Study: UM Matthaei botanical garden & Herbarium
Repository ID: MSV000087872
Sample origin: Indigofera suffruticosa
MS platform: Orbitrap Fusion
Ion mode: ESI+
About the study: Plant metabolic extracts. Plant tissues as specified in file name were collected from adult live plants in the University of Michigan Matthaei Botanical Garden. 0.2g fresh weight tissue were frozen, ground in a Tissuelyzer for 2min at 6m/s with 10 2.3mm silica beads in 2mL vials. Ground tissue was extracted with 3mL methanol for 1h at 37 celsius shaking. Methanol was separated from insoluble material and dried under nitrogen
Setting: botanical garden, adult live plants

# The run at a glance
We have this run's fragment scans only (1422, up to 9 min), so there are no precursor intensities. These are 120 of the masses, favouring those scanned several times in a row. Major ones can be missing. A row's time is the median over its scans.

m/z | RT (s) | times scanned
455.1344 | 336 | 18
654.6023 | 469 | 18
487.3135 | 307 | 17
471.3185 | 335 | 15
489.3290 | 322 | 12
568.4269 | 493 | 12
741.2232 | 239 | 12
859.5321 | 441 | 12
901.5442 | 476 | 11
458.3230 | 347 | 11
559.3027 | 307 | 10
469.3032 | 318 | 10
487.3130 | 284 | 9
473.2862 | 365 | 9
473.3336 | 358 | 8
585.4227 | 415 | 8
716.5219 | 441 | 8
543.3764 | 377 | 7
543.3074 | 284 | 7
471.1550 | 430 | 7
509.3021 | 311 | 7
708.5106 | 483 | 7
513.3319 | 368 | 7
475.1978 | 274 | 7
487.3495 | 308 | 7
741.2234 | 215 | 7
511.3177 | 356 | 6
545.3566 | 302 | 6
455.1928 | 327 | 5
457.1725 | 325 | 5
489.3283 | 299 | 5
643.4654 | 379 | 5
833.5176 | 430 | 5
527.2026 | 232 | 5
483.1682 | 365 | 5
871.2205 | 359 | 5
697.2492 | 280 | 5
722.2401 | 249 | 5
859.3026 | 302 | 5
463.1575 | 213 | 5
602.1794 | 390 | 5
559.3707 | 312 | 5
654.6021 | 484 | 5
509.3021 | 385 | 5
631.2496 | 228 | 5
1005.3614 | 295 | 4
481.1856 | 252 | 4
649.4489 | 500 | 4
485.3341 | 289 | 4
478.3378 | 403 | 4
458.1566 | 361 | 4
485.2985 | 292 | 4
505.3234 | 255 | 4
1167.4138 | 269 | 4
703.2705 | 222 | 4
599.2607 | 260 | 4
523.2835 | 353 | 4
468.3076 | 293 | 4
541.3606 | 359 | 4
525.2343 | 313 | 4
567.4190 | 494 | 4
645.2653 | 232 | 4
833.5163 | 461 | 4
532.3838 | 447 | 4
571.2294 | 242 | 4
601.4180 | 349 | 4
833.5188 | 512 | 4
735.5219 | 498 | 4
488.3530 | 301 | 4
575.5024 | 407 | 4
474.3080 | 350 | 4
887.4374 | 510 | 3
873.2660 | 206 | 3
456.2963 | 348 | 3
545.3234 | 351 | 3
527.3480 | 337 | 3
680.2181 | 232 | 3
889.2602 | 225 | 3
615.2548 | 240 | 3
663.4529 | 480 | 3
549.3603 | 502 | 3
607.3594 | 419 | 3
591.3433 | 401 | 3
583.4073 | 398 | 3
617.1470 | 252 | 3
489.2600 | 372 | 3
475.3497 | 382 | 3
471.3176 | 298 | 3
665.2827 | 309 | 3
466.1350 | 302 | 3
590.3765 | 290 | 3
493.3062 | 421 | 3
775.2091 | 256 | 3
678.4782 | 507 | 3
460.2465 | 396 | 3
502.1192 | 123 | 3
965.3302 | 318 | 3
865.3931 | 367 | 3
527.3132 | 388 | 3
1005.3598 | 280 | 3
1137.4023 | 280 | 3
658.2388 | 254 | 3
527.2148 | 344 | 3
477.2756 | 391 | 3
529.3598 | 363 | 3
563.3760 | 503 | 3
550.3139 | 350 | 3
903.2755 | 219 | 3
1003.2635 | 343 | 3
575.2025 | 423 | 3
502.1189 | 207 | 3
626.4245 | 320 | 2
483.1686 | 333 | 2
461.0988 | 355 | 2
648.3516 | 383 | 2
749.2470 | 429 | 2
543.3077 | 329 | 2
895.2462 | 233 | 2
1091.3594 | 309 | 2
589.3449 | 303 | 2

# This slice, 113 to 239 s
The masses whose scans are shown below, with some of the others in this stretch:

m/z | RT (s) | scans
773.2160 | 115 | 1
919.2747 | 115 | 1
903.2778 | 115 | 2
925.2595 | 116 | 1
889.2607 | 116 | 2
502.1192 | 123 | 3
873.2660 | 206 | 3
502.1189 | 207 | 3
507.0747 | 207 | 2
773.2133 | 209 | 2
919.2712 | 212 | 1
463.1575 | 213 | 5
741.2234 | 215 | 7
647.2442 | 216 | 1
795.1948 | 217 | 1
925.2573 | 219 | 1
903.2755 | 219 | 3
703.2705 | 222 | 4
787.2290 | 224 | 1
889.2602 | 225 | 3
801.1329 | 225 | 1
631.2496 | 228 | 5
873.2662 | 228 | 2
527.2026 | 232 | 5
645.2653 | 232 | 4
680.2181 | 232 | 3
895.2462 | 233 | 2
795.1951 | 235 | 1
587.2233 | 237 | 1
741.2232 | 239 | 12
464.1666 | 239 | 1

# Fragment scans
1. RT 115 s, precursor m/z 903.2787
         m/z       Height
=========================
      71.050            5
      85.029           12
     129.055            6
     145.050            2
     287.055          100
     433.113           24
C39H51O24+; most likely C39H50O24 as [M+H]+. No structure assigned. Estimated probability 0.99. Class: Flavonoids.
Structure candidates for C39H50O24 [M+H]+, most likely first:
0.13 CC1OC(Oc2c(-c3ccc(O)cc3)oc3cc(OC4OC(C)C(O)C(O)C4OC4OC(CO)C(O)C(O)C4OC4OC(CO)C(O)C(O)C4O)cc(O)c3c2=O)C(O)C(O)C1O
0.08 CC1OC(OCC2OC(OC3C(Oc4c(-c5ccc(O)cc5)oc5cc(OC6OC(C)C(O)C(O)C6O)cc(O)c5c4=O)OC(CO)C(O)C3O)C(O)C(O)C2O)C(O)C(O)C1O
0.07 CC1OC(OC2C(O)C(C)OC(Oc3cc(O)c4c(=O)c(OC5OC(COC6OC(CO)C(O)C(O)C6O)C(O)C(O)C5O)c(-c5ccc(O)cc5)oc4c3)C2O)C(O)C(O)C1O
0.04 CC1OC(Oc2cc(O)c3c(=O)c(OC4OC(C)C(OC5OC(CO)C(O)C(O)C5O)C(O)C4O)c(-c4ccc(O)cc4)oc3c2)C(O)C(O)C1OC1OC(CO)C(O)C(O)C1O
0.68 other
Peaks:
71.050: C4H7O+
85.029: C4H5O2+
129.055: C6H9O3+
287.055: C15H11O6+
433.113: C21H21O10+

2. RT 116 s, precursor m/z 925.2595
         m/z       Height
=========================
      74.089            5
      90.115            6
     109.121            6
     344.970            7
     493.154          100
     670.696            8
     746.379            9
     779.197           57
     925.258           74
Comes out with scan 1, and the two masses fit one molecule, C39H50O24, as [M+H]+ there and [M+Na]+ here. Tentatively CC1OC(Oc2cc(O)c3c(=O)c(OC4OC(C)C(O)C(O)C4OC4OC(CO)C(O)C(O)C4O)c(-c4ccc(O)cc4)oc3c2)C(OC2OC(CO)C(O)C(O)C2O)C(O)C1O or a related isomer (C39H50O24, [M+Na]+). Estimated probability 0.51.
Peaks:
344.970: C9H6NaO13+
925.258: precursor

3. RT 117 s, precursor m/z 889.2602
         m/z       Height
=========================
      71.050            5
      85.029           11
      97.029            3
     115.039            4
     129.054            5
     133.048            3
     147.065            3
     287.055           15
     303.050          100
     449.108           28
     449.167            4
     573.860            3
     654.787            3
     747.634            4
Tentatively CC1OC(OCC2OC(Oc3c(-c4ccc(O)c(O)c4)oc4cc(OC5OC(C)C(O)C(O)C5O)cc(O)c4c3=O)C(OC3OCC(O)C(O)C3O)C(O)C2O)C(O)C(O)C1O or a related isomer (C38H48O24, [M+H]+). Estimated probability 0.52. Class: Flavonoids.
Peaks:
71.050: C4H7O+
85.029: C4H5O2+
115.039: C5H7O3+
129.054: C6H9O3+
287.055: C15H11O6+
303.050: C15H11O7+
449.108: C21H21O11+

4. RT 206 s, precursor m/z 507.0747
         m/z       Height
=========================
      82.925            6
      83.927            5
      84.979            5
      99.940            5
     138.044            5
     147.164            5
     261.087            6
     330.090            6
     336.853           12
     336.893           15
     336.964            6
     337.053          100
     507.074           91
The ion is C20H20NaO14+. Estimated probability 0.99.
Structure candidates for C20H20O14 [M+Na]+, most likely first:
0.10 O=C(OCC1OC(OC(=O)c2cc(O)c(O)c(O)c2)C(O)C(O)C1O)c1cc(O)c(O)c(O)c1
0.05 O=C(O)c1cc(O)c(O)c(OC2OC(COC(=O)c3cc(O)c(O)c(O)c3)C(O)C(O)C2O)c1
0.85 other
Peaks:
337.053: C13H14NaO9+ (loss of C7H6O5)
507.074: precursor

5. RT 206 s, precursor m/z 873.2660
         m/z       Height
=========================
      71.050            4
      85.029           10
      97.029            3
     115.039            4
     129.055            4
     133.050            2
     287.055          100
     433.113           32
The ion is C38H49O23+. Estimated probability 1.00. Class: Flavonoids.
Peaks:
85.029: C4H5O2+
129.055: C6H9O3+
287.055: C15H11O6+
433.113: C21H21O10+

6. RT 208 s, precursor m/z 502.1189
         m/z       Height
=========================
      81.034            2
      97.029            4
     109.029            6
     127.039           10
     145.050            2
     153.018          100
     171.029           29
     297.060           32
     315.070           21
C20H20O14, seen as [M+NH4]+. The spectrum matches [3,4,5-trihydroxy-6-(3,4,5-trihydroxybenzoyl)oxyoxan-2-yl]methyl 3,4,5-trihydroxybenzoate, O=C(OCC1OC(OC(=O)c2cc(O)c(O)c(O)c2)C(O)C(O)C1O)c1cc(O)c(O)c(O)c1 (MSI level 2). Isomers are not excluded. Belongs to Phenylpropanoids and polyketides / Tannins.
Peaks:
97.029: C5H5O2+
127.039: C6H7O3+
145.050: C6H9O4+
153.018: C7H5O4+
171.029: C7H7O5+
297.060: C13H13O8+
315.070: C13H15O9+ (loss of C7H9NO5)

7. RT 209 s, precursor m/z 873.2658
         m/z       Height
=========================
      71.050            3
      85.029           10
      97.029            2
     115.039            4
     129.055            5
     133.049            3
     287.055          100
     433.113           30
The ion is C38H49O23+. Estimated probability 1.00. Class: Flavonoids.
Peaks:
85.029: C4H5O2+
115.039: C5H7O3+
129.055: C6H9O3+
287.055: C15H11O6+
433.113: C21H21O10+

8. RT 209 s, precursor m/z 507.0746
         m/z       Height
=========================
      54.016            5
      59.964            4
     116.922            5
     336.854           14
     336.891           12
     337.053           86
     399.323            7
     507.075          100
Comes out with scan 6, and together they fit one molecule, C20H20O14, as [M+NH4]+ there and [M+Na]+ here. The ion is then C20H20NaO14+.
Structure candidates for C20H20O14 [M+Na]+, most likely first:
0.10 O=C(OCC1OC(OC(=O)c2cc(O)c(O)c(O)c2)C(O)C(O)C1O)c1cc(O)c(O)c(O)c1
0.05 O=C(O)c1cc(O)c(O)c(OC2OC(COC(=O)c3cc(O)c(O)c(O)c3)C(O)C(O)C2O)c1
0.85 other
Peaks:
337.053: C13H14NaO9+ (loss of C7H6O5)
507.075: precursor

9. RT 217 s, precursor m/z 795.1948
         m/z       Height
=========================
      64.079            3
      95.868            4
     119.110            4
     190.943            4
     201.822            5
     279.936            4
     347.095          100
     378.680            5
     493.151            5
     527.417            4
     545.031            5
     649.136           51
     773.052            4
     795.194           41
The ion is C33H40NaO21+. Estimated probability 0.93.
Structure candidates for C33H40O21 [M+Na]+, most likely first:
0.26 quercetin 3-O-sophoroside-7-O-rhamnoside, CC1OC(Oc2cc(O)c3c(=O)c(OC4OC(CO)C(O)C(O)C4OC4OC(CO)C(O)C(O)C4O)c(-c4ccc(O)c(O)c4)oc3c2)C(O)C(O)C1O
0.74 other
Peaks:
347.095: C12H20NaO10+
649.136: C27H30NaO17+ (loss of C6H10O4)
795.194: precursor

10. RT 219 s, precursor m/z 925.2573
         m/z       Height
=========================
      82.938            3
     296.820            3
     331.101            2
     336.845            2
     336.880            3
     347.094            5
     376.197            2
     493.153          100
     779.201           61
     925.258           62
Tentatively CC1OC(OCC2OC(OC3C(Oc4c(-c5ccc(O)cc5)oc5cc(OC6OC(C)C(O)C(O)C6O)cc(O)c5c4=O)OC(CO)C(O)C3O)C(O)C(O)C2O)C(O)C(O)C1O or a related isomer (C39H50O24, [M+Na]+). Estimated probability 0.52. Class: Flavonoids.
Peaks:
347.094: C12H20NaO10+
779.201: C33H40NaO20+ (loss of C6H10O4)
925.258: precursor

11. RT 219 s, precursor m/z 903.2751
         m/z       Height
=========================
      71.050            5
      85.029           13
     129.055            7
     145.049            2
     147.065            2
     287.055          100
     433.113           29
Elutes with scan 10, and together they fit one molecule, C39H50O24, as [M+Na]+ there and [M+H]+ here. So this ion is probably C39H51O24+.
Structure candidates for C39H50O24 [M+H]+, most likely first:
0.13 CC1OC(Oc2c(-c3ccc(O)cc3)oc3cc(OC4OC(C)C(O)C(O)C4OC4OC(CO)C(O)C(O)C4OC4OC(CO)C(O)C(O)C4O)cc(O)c3c2=O)C(O)C(O)C1O
0.08 CC1OC(OCC2OC(OC3C(Oc4c(-c5ccc(O)cc5)oc5cc(OC6OC(C)C(O)C(O)C6O)cc(O)c5c4=O)OC(CO)C(O)C3O)C(O)C(O)C2O)C(O)C(O)C1O
0.07 CC1OC(OC2C(O)C(C)OC(Oc3cc(O)c4c(=O)c(OC5OC(COC6OC(CO)C(O)C(O)C6O)C(O)C(O)C5O)c(-c5ccc(O)cc5)oc4c3)C2O)C(O)C(O)C1O
0.04 CC1OC(Oc2cc(O)c3c(=O)c(OC4OC(C)C(OC5OC(CO)C(O)C(O)C5O)C(O)C4O)c(-c4ccc(O)cc4)oc3c2)C(O)C(O)C1OC1OC(CO)C(O)C(O)C1O
0.68 other
Peaks:
71.050: C4H7O+
85.029: C4H5O2+
129.055: C6H9O3+
287.055: C15H11O6+
433.113: C21H21O10+

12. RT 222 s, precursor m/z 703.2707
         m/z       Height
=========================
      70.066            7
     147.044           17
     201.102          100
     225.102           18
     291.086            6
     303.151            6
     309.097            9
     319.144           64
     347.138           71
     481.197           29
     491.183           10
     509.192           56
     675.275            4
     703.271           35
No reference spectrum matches. Formula candidates: C34H43N2O14+, score 0.11. Fragments with one fitting formula: 70.066 C4H8N+.

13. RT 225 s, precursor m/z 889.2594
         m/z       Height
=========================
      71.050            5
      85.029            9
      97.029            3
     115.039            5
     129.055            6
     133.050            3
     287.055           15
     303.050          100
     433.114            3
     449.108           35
Tentatively CC1OC(OCC2OC(Oc3c(-c4ccc(O)c(O)c4)oc4cc(OC5OC(C)C(O)C(O)C5O)cc(O)c4c3=O)C(OC3OCC(O)C(O)C3O)C(O)C2O)C(O)C(O)C1O or a related isomer (C38H48O24, [M+H]+). Estimated probability 0.52. Class: Flavonoids.
Peaks:
71.050: C4H7O+
85.029: C4H5O2+
115.039: C5H7O3+
129.055: C6H9O3+
287.055: C15H11O6+
303.050: C15H11O7+
449.108: C21H21O11+

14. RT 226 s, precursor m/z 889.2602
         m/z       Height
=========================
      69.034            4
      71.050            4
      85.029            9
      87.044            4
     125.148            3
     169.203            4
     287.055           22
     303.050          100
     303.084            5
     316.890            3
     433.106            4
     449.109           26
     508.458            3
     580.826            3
Tentatively CC1OC(OCC2OC(Oc3c(-c4ccc(O)c(O)c4)oc4cc(OC5OC(C)C(O)C(O)C5O)cc(O)c4c3=O)C(OC3OCC(O)C(O)C3O)C(O)C2O)C(O)C(O)C1O or a related isomer (C38H48O24, [M+H]+). Estimated probability 0.52. Class: Flavonoids.
Peaks:
69.034: C4H5O+
85.029: C4H5O2+
287.055: C15H11O6+
303.050: C15H11O7+
449.109: C21H21O11+

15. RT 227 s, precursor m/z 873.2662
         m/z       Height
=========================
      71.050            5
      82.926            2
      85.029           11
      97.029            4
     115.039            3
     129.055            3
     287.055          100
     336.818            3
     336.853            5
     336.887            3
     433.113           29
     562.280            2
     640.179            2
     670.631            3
The ion is C38H49O23+. Estimated probability 1.00.
Peaks:
71.050: C4H7O+
85.029: C4H5O2+
287.055: C15H11O6+
433.113: C21H21O10+

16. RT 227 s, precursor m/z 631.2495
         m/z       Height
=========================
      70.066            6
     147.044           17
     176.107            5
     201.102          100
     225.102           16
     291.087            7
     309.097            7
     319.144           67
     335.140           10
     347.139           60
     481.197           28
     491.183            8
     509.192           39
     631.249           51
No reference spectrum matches. Formula candidates: C31H39N2O12+, score 0.12. Fragments with one fitting formula: 70.066 C4H8N+.

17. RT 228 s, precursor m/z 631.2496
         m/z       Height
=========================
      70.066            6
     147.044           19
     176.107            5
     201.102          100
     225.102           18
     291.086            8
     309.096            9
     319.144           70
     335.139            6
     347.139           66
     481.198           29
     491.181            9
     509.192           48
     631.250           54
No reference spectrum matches. Formula candidates: C31H39N2O12+, score 0.11. Fragments with one fitting formula: 70.066 C4H8N+.

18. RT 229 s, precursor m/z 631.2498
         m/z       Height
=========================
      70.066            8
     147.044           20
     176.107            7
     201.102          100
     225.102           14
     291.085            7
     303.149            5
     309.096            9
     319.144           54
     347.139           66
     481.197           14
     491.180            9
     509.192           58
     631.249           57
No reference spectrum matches. Formula candidates: C31H39N2O12+, score 0.10. Fragments with one fitting formula: 70.066 C4H8N+.

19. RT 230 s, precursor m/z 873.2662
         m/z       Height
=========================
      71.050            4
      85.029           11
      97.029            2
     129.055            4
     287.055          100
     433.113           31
The ion is C38H49O23+. Estimated probability 1.00.
Peaks:
85.029: C4H5O2+
129.055: C6H9O3+
287.055: C15H11O6+
433.113: C21H21O10+

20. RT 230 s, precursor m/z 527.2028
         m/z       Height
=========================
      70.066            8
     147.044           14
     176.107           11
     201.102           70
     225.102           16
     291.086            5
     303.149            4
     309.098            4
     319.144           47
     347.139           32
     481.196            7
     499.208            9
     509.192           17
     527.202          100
C27H31N2O9+; most likely C27H30N2O9 as [M+H]+. No structure assigned. Estimated probability 0.92.
Peaks:
70.066: C4H8N+
147.044: C9H7O2+
176.107: C11H14NO+
201.102: C12H13N2O+
225.102: C14H13N2O+
291.086: C15H15O6+
303.149: C20H19N2O+
309.098: C15H17O7+
319.144: C20H19N2O2+
347.139: C21H19N2O3+ (loss of C6H12O6)
481.196: C26H29N2O7+ (loss of CH2O2)
499.208: C26H31N2O8+ (loss of CO)
509.192: C27H29N2O8+ (loss of H2O)
527.202: precursor

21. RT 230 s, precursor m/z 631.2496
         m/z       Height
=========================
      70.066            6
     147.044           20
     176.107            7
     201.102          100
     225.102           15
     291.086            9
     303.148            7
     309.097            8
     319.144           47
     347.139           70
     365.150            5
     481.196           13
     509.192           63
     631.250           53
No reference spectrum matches. Formula candidates: C31H39N2O12+, score 0.10. Fragments with one fitting formula: 70.066 C4H8N+.

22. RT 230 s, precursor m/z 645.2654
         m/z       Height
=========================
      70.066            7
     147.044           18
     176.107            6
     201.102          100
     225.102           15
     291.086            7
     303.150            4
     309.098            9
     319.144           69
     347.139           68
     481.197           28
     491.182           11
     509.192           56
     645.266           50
Ion formula probably C32H41N2O12+. Estimated probability 0.51.
Peaks:
70.066: C4H8N+
147.044: C9H7O2+
176.107: C11H14NO+
201.102: C12H13N2O+
225.102: C14H13N2O+
291.086: C15H15O6+
303.150: C20H19N2O+
309.098: C15H17O7+
319.144: C20H19N2O2+
347.139: C21H19N2O3+
481.197: C26H29N2O7+ (loss of C6H12O5)
509.192: C27H29N2O8+ (loss of C5H12O4)
645.266: precursor

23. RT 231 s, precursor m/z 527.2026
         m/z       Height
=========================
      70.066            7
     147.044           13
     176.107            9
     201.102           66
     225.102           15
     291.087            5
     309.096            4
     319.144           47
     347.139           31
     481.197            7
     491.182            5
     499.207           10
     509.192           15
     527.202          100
C27H31N2O9+; most likely C27H30N2O9 as [M+H]+. No structure assigned. Estimated probability 0.92.
Peaks:
70.066: C4H8N+
147.044: C9H7O2+
176.107: C11H14NO+
201.102: C12H13N2O+
225.102: C14H13N2O+
291.087: C15H15O6+
309.096: C15H17O7+
319.144: C20H19N2O2+
347.139: C21H19N2O3+ (loss of C6H12O6)
481.197: C26H29N2O7+ (loss of CH2O2)
491.182: C27H27N2O7+ (loss of 2 H2O)
499.207: C26H31N2O8+ (loss of CO)
509.192: C27H29N2O8+ (loss of H2O)
527.202: precursor

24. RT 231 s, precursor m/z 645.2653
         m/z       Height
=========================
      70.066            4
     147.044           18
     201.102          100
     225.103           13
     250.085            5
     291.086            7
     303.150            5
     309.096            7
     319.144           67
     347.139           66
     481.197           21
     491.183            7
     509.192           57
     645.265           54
Ion formula probably C32H41N2O12+. Estimated probability 0.51.
Peaks:
70.066: C4H8N+
147.044: C9H7O2+
201.102: C12H13N2O+
225.103: C14H13N2O+
250.085: C16H12NO2+
291.086: C15H15O6+
303.150: C20H19N2O+
309.096: C15H17O7+
319.144: C20H19N2O2+
347.139: C21H19N2O3+
481.197: C26H29N2O7+ (loss of C6H12O5)
509.192: C27H29N2O8+ (loss of C5H12O4)
645.265: precursor

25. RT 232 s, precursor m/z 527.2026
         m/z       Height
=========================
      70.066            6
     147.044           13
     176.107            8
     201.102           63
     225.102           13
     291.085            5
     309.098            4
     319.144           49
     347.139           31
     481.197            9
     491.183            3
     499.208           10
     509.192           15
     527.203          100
C27H31N2O9+; most likely C27H30N2O9 as [M+H]+. No structure assigned. Estimated probability 0.92.
Peaks:
70.066: C4H8N+
147.044: C9H7O2+
176.107: C11H14NO+
201.102: C12H13N2O+
225.102: C14H13N2O+
291.085: C15H15O6+
309.098: C15H17O7+
319.144: C20H19N2O2+
347.139: C21H19N2O3+ (loss of C6H12O6)
481.197: C26H29N2O7+ (loss of CH2O2)
491.183: C27H27N2O7+ (loss of 2 H2O)
499.208: C26H31N2O8+ (loss of CO)
509.192: C27H29N2O8+ (loss of H2O)
527.203: precursor

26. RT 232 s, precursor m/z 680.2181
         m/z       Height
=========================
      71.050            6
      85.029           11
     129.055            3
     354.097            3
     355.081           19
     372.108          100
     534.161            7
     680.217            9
The ion is C31H38NO16+. Estimated probability 0.92.
Peaks:
71.050: C4H7O+
85.029: C4H5O2+
355.081: C19H15O7+
372.108: C19H18NO7+
534.161: C25H28NO12+ (loss of C6H10O4)
680.217: precursor

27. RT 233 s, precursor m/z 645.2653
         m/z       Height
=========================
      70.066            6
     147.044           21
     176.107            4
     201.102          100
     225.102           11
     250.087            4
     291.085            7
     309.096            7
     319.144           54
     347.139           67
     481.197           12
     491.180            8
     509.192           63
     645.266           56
Ion formula probably C32H41N2O12+. Estimated probability 0.51.
Peaks:
70.066: C4H8N+
147.044: C9H7O2+
176.107: C11H14NO+
201.102: C12H13N2O+
225.102: C14H13N2O+
291.085: C15H15O6+
309.096: C15H17O7+
319.144: C20H19N2O2+
347.139: C21H19N2O3+
481.197: C26H29N2O7+ (loss of C6H12O5)
509.192: C27H29N2O8+ (loss of C5H12O4)
645.266: precursor

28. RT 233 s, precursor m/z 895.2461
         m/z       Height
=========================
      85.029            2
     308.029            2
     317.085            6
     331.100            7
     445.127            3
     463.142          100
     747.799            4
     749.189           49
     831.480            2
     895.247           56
C38H48NaO23+; most likely C38H48O23 as [M+Na]+. No structure assigned. Estimated probability 0.99. Class: Flavonoids.
Structure candidates for C38H48O23 [M+Na]+, most likely first:
0.15 CC1OC(OCC2OC(Oc3c(-c4ccc(O)cc4)oc4cc(OC5OC(C)C(O)C(O)C5O)cc(O)c4c3=O)C(OC3OCC(O)C(O)C3O)C(O)C2O)C(O)C(O)C1O (in silico)
0.07 CC1OC(OCC2OC(Oc3c(-c4ccc(O)cc4)oc4cc(OC5OC(C)C(O)C(O)C5O)cc(O)c4c3=O)C(OC3OCC(O)(CO)C3O)C(O)C2O)C(O)C(O)C1O
0.78 other
Peaks:
317.085: C11H18NaO9+
331.100: C12H20NaO9+
463.142: C17H28NaO13+
749.189: C32H38NaO19+ (loss of C6H10O4)
895.247: precursor

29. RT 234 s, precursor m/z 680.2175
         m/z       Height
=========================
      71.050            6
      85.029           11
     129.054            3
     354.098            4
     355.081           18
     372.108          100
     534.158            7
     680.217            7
C31H38NO16+; most likely C31H37NO16 as [M+H]+. No structure assigned. Estimated probability 0.89. Class: Flavonoids.
Structure candidates for C31H37NO16 [M+H]+, most likely first:
0.15 CC1OC(OC2C(Oc3c(-c4ccc(O)c(O)c4)oc4c(C5CCCN5)c(O)cc(O)c4c3=O)OC(CO)C(O)C2O)C(O)C(O)C1O (in silico)
0.07 CC1OC(OCC2OC(Oc3c(-c4ccc(O)c(O)c4)oc4c(C5CCCN5)c(O)cc(O)c4c3=O)C(O)C(O)C2O)C(O)C(O)C1O (in silico)
0.78 other
Peaks:
71.050: C4H7O+
85.029: C4H5O2+
355.081: C19H15O7+
372.108: C19H18NO7+
680.217: precursor

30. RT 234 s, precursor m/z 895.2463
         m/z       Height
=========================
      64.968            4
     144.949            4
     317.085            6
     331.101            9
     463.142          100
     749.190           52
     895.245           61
C38H48NaO23+; most likely C38H48O23 as [M+Na]+. No structure assigned. Estimated probability 0.99. Class: Flavonoids.
Structure candidates for C38H48O23 [M+Na]+, most likely first:
0.15 CC1OC(OCC2OC(Oc3c(-c4ccc(O)cc4)oc4cc(OC5OC(C)C(O)C(O)C5O)cc(O)c4c3=O)C(OC3OCC(O)C(O)C3O)C(O)C2O)C(O)C(O)C1O (in silico)
0.07 CC1OC(OCC2OC(Oc3c(-c4ccc(O)cc4)oc4cc(OC5OC(C)C(O)C(O)C5O)cc(O)c4c3=O)C(OC3OCC(O)(CO)C3O)C(O)C2O)C(O)C(O)C1O
0.78 other
Peaks:
317.085: C11H18NaO9+
331.101: C12H20NaO9+
463.142: C17H28NaO13+
749.190: C32H38NaO19+ (loss of C6H10O4)
895.245: precursor

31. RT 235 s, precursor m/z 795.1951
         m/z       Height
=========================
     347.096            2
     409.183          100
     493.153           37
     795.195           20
C33H40NaO21+; most likely C33H40O21 as [M+Na]+. No structure assigned. Estimated probability 0.81. Class: Flavonoids.
Structure candidates for C33H40O21 [M+Na]+, most likely first:
0.22 quercetin-3-O-glc-1-3-rham-1-6-glucoside, CC1OC(OCC2OC(Oc3c(-c4ccc(O)c(O)c4)oc4cc(O)cc(O)c4c3=O)C(O)C(O)C2O)C(O)C(OC2OC(CO)C(O)C(O)C2O)C1O
0.07 CC1OC(OCC2OC(Oc3c(-c4ccc(O)c(O)c4)oc4cc(O)cc(O)c4c3=O)C(O)C(O)C2OC2OC(CO)C(O)C(O)C2O)C(O)C(O)C1O
0.05 Peruvianoside III, CC1OC(OCC2OC(Oc3c(-c4ccc(O)c(O)c4)oc4cc(O)cc(O)c4c3=O)C(OC3OC(CO)C(O)C(O)C3O)C(O)C2O)C(O)C(O)C1O
0.05 CC1OC(OCC2OC(OCC3OC(Oc4c(-c5ccc(O)c(O)c5)oc5cc(O)cc(O)c5c4=O)C(O)C(O)C3O)C(O)C(O)C2O)C(O)C(O)C1O
0.05 CC1OC(Oc2c(-c3ccc(O)c(O)c3)oc3cc(O)cc(O)c3c2=O)C(O)C(O)C1OC1OC(COC2OC(CO)C(O)C(O)C2O)C(O)C(O)C1O
0.56 other
Peaks:
409.183: C19H30NaO8+
795.195: precursor

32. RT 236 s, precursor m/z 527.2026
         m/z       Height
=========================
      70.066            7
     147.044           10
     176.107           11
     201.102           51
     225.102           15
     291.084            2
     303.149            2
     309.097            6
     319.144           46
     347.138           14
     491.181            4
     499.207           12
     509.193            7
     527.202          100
C27H31N2O9+; most likely C27H30N2O9 as [M+H]+. No structure assigned. Estimated probability 0.92.
Peaks:
70.066: C4H8N+
147.044: C9H7O2+
176.107: C11H14NO+
201.102: C12H13N2O+
225.102: C14H13N2O+
309.097: C15H17O7+
319.144: C20H19N2O2+
347.138: C21H19N2O3+ (loss of C6H12O6)
491.181: C27H27N2O7+ (loss of 2 H2O)
499.207: C26H31N2O8+ (loss of CO)
509.193: C27H29N2O8+ (loss of H2O)
527.202: precursor

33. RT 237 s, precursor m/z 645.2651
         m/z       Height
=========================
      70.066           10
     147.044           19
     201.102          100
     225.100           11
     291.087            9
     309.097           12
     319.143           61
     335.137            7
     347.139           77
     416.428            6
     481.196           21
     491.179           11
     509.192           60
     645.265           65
Ion formula probably C32H41N2O12+. Estimated probability 0.51.
Peaks:
70.066: C4H8N+
147.044: C9H7O2+
201.102: C12H13N2O+
225.100: C11H15NO4+•
291.087: C15H15O6+
309.097: C15H17O7+
319.143: C20H19N2O2+
347.139: C21H19N2O3+
481.196: C26H29N2O7+ (loss of C6H12O5)
491.179: C24H29NO10+•
509.192: C27H29N2O8+ (loss of C5H12O4)
645.265: precursor

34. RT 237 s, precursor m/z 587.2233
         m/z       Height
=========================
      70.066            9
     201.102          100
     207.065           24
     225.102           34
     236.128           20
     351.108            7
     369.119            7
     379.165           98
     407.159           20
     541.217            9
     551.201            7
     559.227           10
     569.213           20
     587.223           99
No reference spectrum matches. Formula candidates: C29H35N2O11+, score 0.67. If right, neutral C29H34N2O11, [M+H]+. If C29H35N2O11+: fragment formulas: 569.213 C29H33N2O10+, 559.227 C28H35N2O10+, 551.201 C29H31N2O9+, 541.217 C28H33N2O9+, 407.159 C23H23N2O5+, 379.165 C22H23N2O4+, 369.119 C17H21O9+, 351.108 C17H19O8+, 236.128 C13H18NO3+, 225.102 C14H13N2O+, 207.065 C11H11O4+, 201.102 C12H13N2O+, 70.066 C4H8N+. Neutral losses: H2O to 569.213, C6H12O6 to 407.159.

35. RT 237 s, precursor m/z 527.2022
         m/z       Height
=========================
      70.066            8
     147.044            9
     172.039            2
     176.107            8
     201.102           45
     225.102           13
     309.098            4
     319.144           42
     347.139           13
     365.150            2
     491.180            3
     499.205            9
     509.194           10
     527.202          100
C27H31N2O9+; most likely C27H30N2O9 as [M+H]+. No structure assigned. Estimated probability 0.92.
Peaks:
70.066: C4H8N+
147.044: C9H7O2+
172.039: C10H6NO2+
176.107: C11H14NO+
201.102: C12H13N2O+
225.102: C14H13N2O+
309.098: C15H17O7+
319.144: C20H19N2O2+
347.139: C21H19N2O3+ (loss of C6H12O6)
365.150: C21H21N2O4+ (loss of C6H10O5)
491.180: C27H27N2O7+ (loss of 2 H2O)
509.194: C27H29N2O8+ (loss of H2O)
527.202: precursor

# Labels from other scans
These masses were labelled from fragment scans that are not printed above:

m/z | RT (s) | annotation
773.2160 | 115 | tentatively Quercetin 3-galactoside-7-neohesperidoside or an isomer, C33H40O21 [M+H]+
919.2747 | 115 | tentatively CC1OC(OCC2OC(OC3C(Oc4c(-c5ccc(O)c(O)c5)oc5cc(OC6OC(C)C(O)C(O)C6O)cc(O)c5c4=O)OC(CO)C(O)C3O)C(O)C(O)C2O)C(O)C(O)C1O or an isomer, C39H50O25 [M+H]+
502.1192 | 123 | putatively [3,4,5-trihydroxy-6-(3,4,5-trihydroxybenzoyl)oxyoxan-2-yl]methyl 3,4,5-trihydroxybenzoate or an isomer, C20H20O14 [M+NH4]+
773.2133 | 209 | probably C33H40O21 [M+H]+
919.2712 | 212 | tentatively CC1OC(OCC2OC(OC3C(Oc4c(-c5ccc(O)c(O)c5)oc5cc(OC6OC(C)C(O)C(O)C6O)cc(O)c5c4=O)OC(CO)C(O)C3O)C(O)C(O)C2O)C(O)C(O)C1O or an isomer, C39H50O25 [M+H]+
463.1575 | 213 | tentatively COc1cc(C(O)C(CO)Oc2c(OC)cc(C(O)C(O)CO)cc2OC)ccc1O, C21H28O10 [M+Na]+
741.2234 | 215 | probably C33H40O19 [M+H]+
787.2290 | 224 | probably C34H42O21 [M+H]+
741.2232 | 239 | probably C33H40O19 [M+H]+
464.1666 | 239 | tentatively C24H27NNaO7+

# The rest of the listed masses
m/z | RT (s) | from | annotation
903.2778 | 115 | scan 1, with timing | probably [M+H]+ of the molecule that gives 925.2595 (C39H50O24)
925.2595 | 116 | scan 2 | tentatively CC1OC(Oc2cc(O)c3c(=O)c(OC4OC(C)C(O)C(O)C4OC4OC(CO)C(O)C(O)C4O)c(-c4ccc(O)cc4)oc3c2)C(OC2OC(CO)C(O)C(O)C2O)C(O)C1O or an isomer, C39H50O24 [M+Na]+
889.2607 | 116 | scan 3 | tentatively CC1OC(OCC2OC(Oc3c(-c4ccc(O)c(O)c4)oc4cc(OC5OC(C)C(O)C(O)C5O)cc(O)c4c3=O)C(OC3OCC(O)C(O)C3O)C(O)C2O)C(O)C(O)C1O or an isomer, C38H48O24 [M+H]+
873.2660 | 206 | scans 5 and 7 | C38H49O23+
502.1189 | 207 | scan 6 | putatively [3,4,5-trihydroxy-6-(3,4,5-trihydroxybenzoyl)oxyoxan-2-yl]methyl 3,4,5-trihydroxybenzoate or an isomer, C20H20O14 [M+NH4]+
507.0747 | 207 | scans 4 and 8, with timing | probably [M+Na]+ of the molecule that gives 502.1189 (C20H20O14)
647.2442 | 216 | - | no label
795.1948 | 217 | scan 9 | C33H40NaO21+
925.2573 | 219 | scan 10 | tentatively CC1OC(OCC2OC(OC3C(Oc4c(-c5ccc(O)cc5)oc5cc(OC6OC(C)C(O)C(O)C6O)cc(O)c5c4=O)OC(CO)C(O)C3O)C(O)C(O)C2O)C(O)C(O)C1O or an isomer, C39H50O24 [M+Na]+
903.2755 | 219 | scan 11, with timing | probably [M+H]+ of the molecule that gives 925.2573 (C39H50O24)
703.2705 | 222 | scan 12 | no label
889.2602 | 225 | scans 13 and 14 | tentatively CC1OC(OCC2OC(Oc3c(-c4ccc(O)c(O)c4)oc4cc(OC5OC(C)C(O)C(O)C5O)cc(O)c4c3=O)C(OC3OCC(O)C(O)C3O)C(O)C2O)C(O)C(O)C1O or an isomer, C38H48O24 [M+H]+
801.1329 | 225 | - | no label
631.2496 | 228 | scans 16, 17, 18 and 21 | no label
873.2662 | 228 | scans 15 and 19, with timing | probably [M+H]+ of the molecule that gives 895.2462 (C38H48O23)
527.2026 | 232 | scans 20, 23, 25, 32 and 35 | probably C27H30N2O9 [M+H]+
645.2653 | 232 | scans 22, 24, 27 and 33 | tentatively C32H41N2O12+
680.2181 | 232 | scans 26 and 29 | probably C31H37NO16 [M+H]+
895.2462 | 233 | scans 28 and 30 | probably C38H48O23 [M+Na]+
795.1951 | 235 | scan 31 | probably C33H40O21 [M+Na]+
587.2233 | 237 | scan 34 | no label

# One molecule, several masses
- At 116 s, 2 masses probably come from one molecule, tentatively CC1OC(Oc2cc(O)c3c(=O)c(OC4OC(C)C(O)C(O)C4OC4OC(CO)C(O)C(O)C4O)c(-c4ccc(O)cc4)oc3c2)C(OC2OC(CO)C(O)C(O)C2O)C(O)C1O or an isomer (C39H50O24): 925.2595 [M+Na]+ and 903.2778 [M+H]+.
- At 207 s, 2 masses probably come from one molecule, putatively [3,4,5-trihydroxy-6-(3,4,5-trihydroxybenzoyl)oxyoxan-2-yl]methyl 3,4,5-trihydroxybenzoate or an isomer (C20H20O14): 502.1189 [M+NH4]+ and 507.0747 [M+Na]+.
- At 219 s, 2 masses probably come from one molecule, tentatively CC1OC(OCC2OC(OC3C(Oc4c(-c5ccc(O)cc5)oc5cc(OC6OC(C)C(O)C(O)C6O)cc(O)c5c4=O)OC(CO)C(O)C3O)C(O)C(O)C2O)C(O)C(O)C1O or an isomer (C39H50O24): 925.2573 [M+Na]+ and 903.2755 [M+H]+.
- At 233 s, 2 masses probably come from one molecule, C38H48O23: 895.2462 [M+Na]+ and 873.2662 [M+H]+.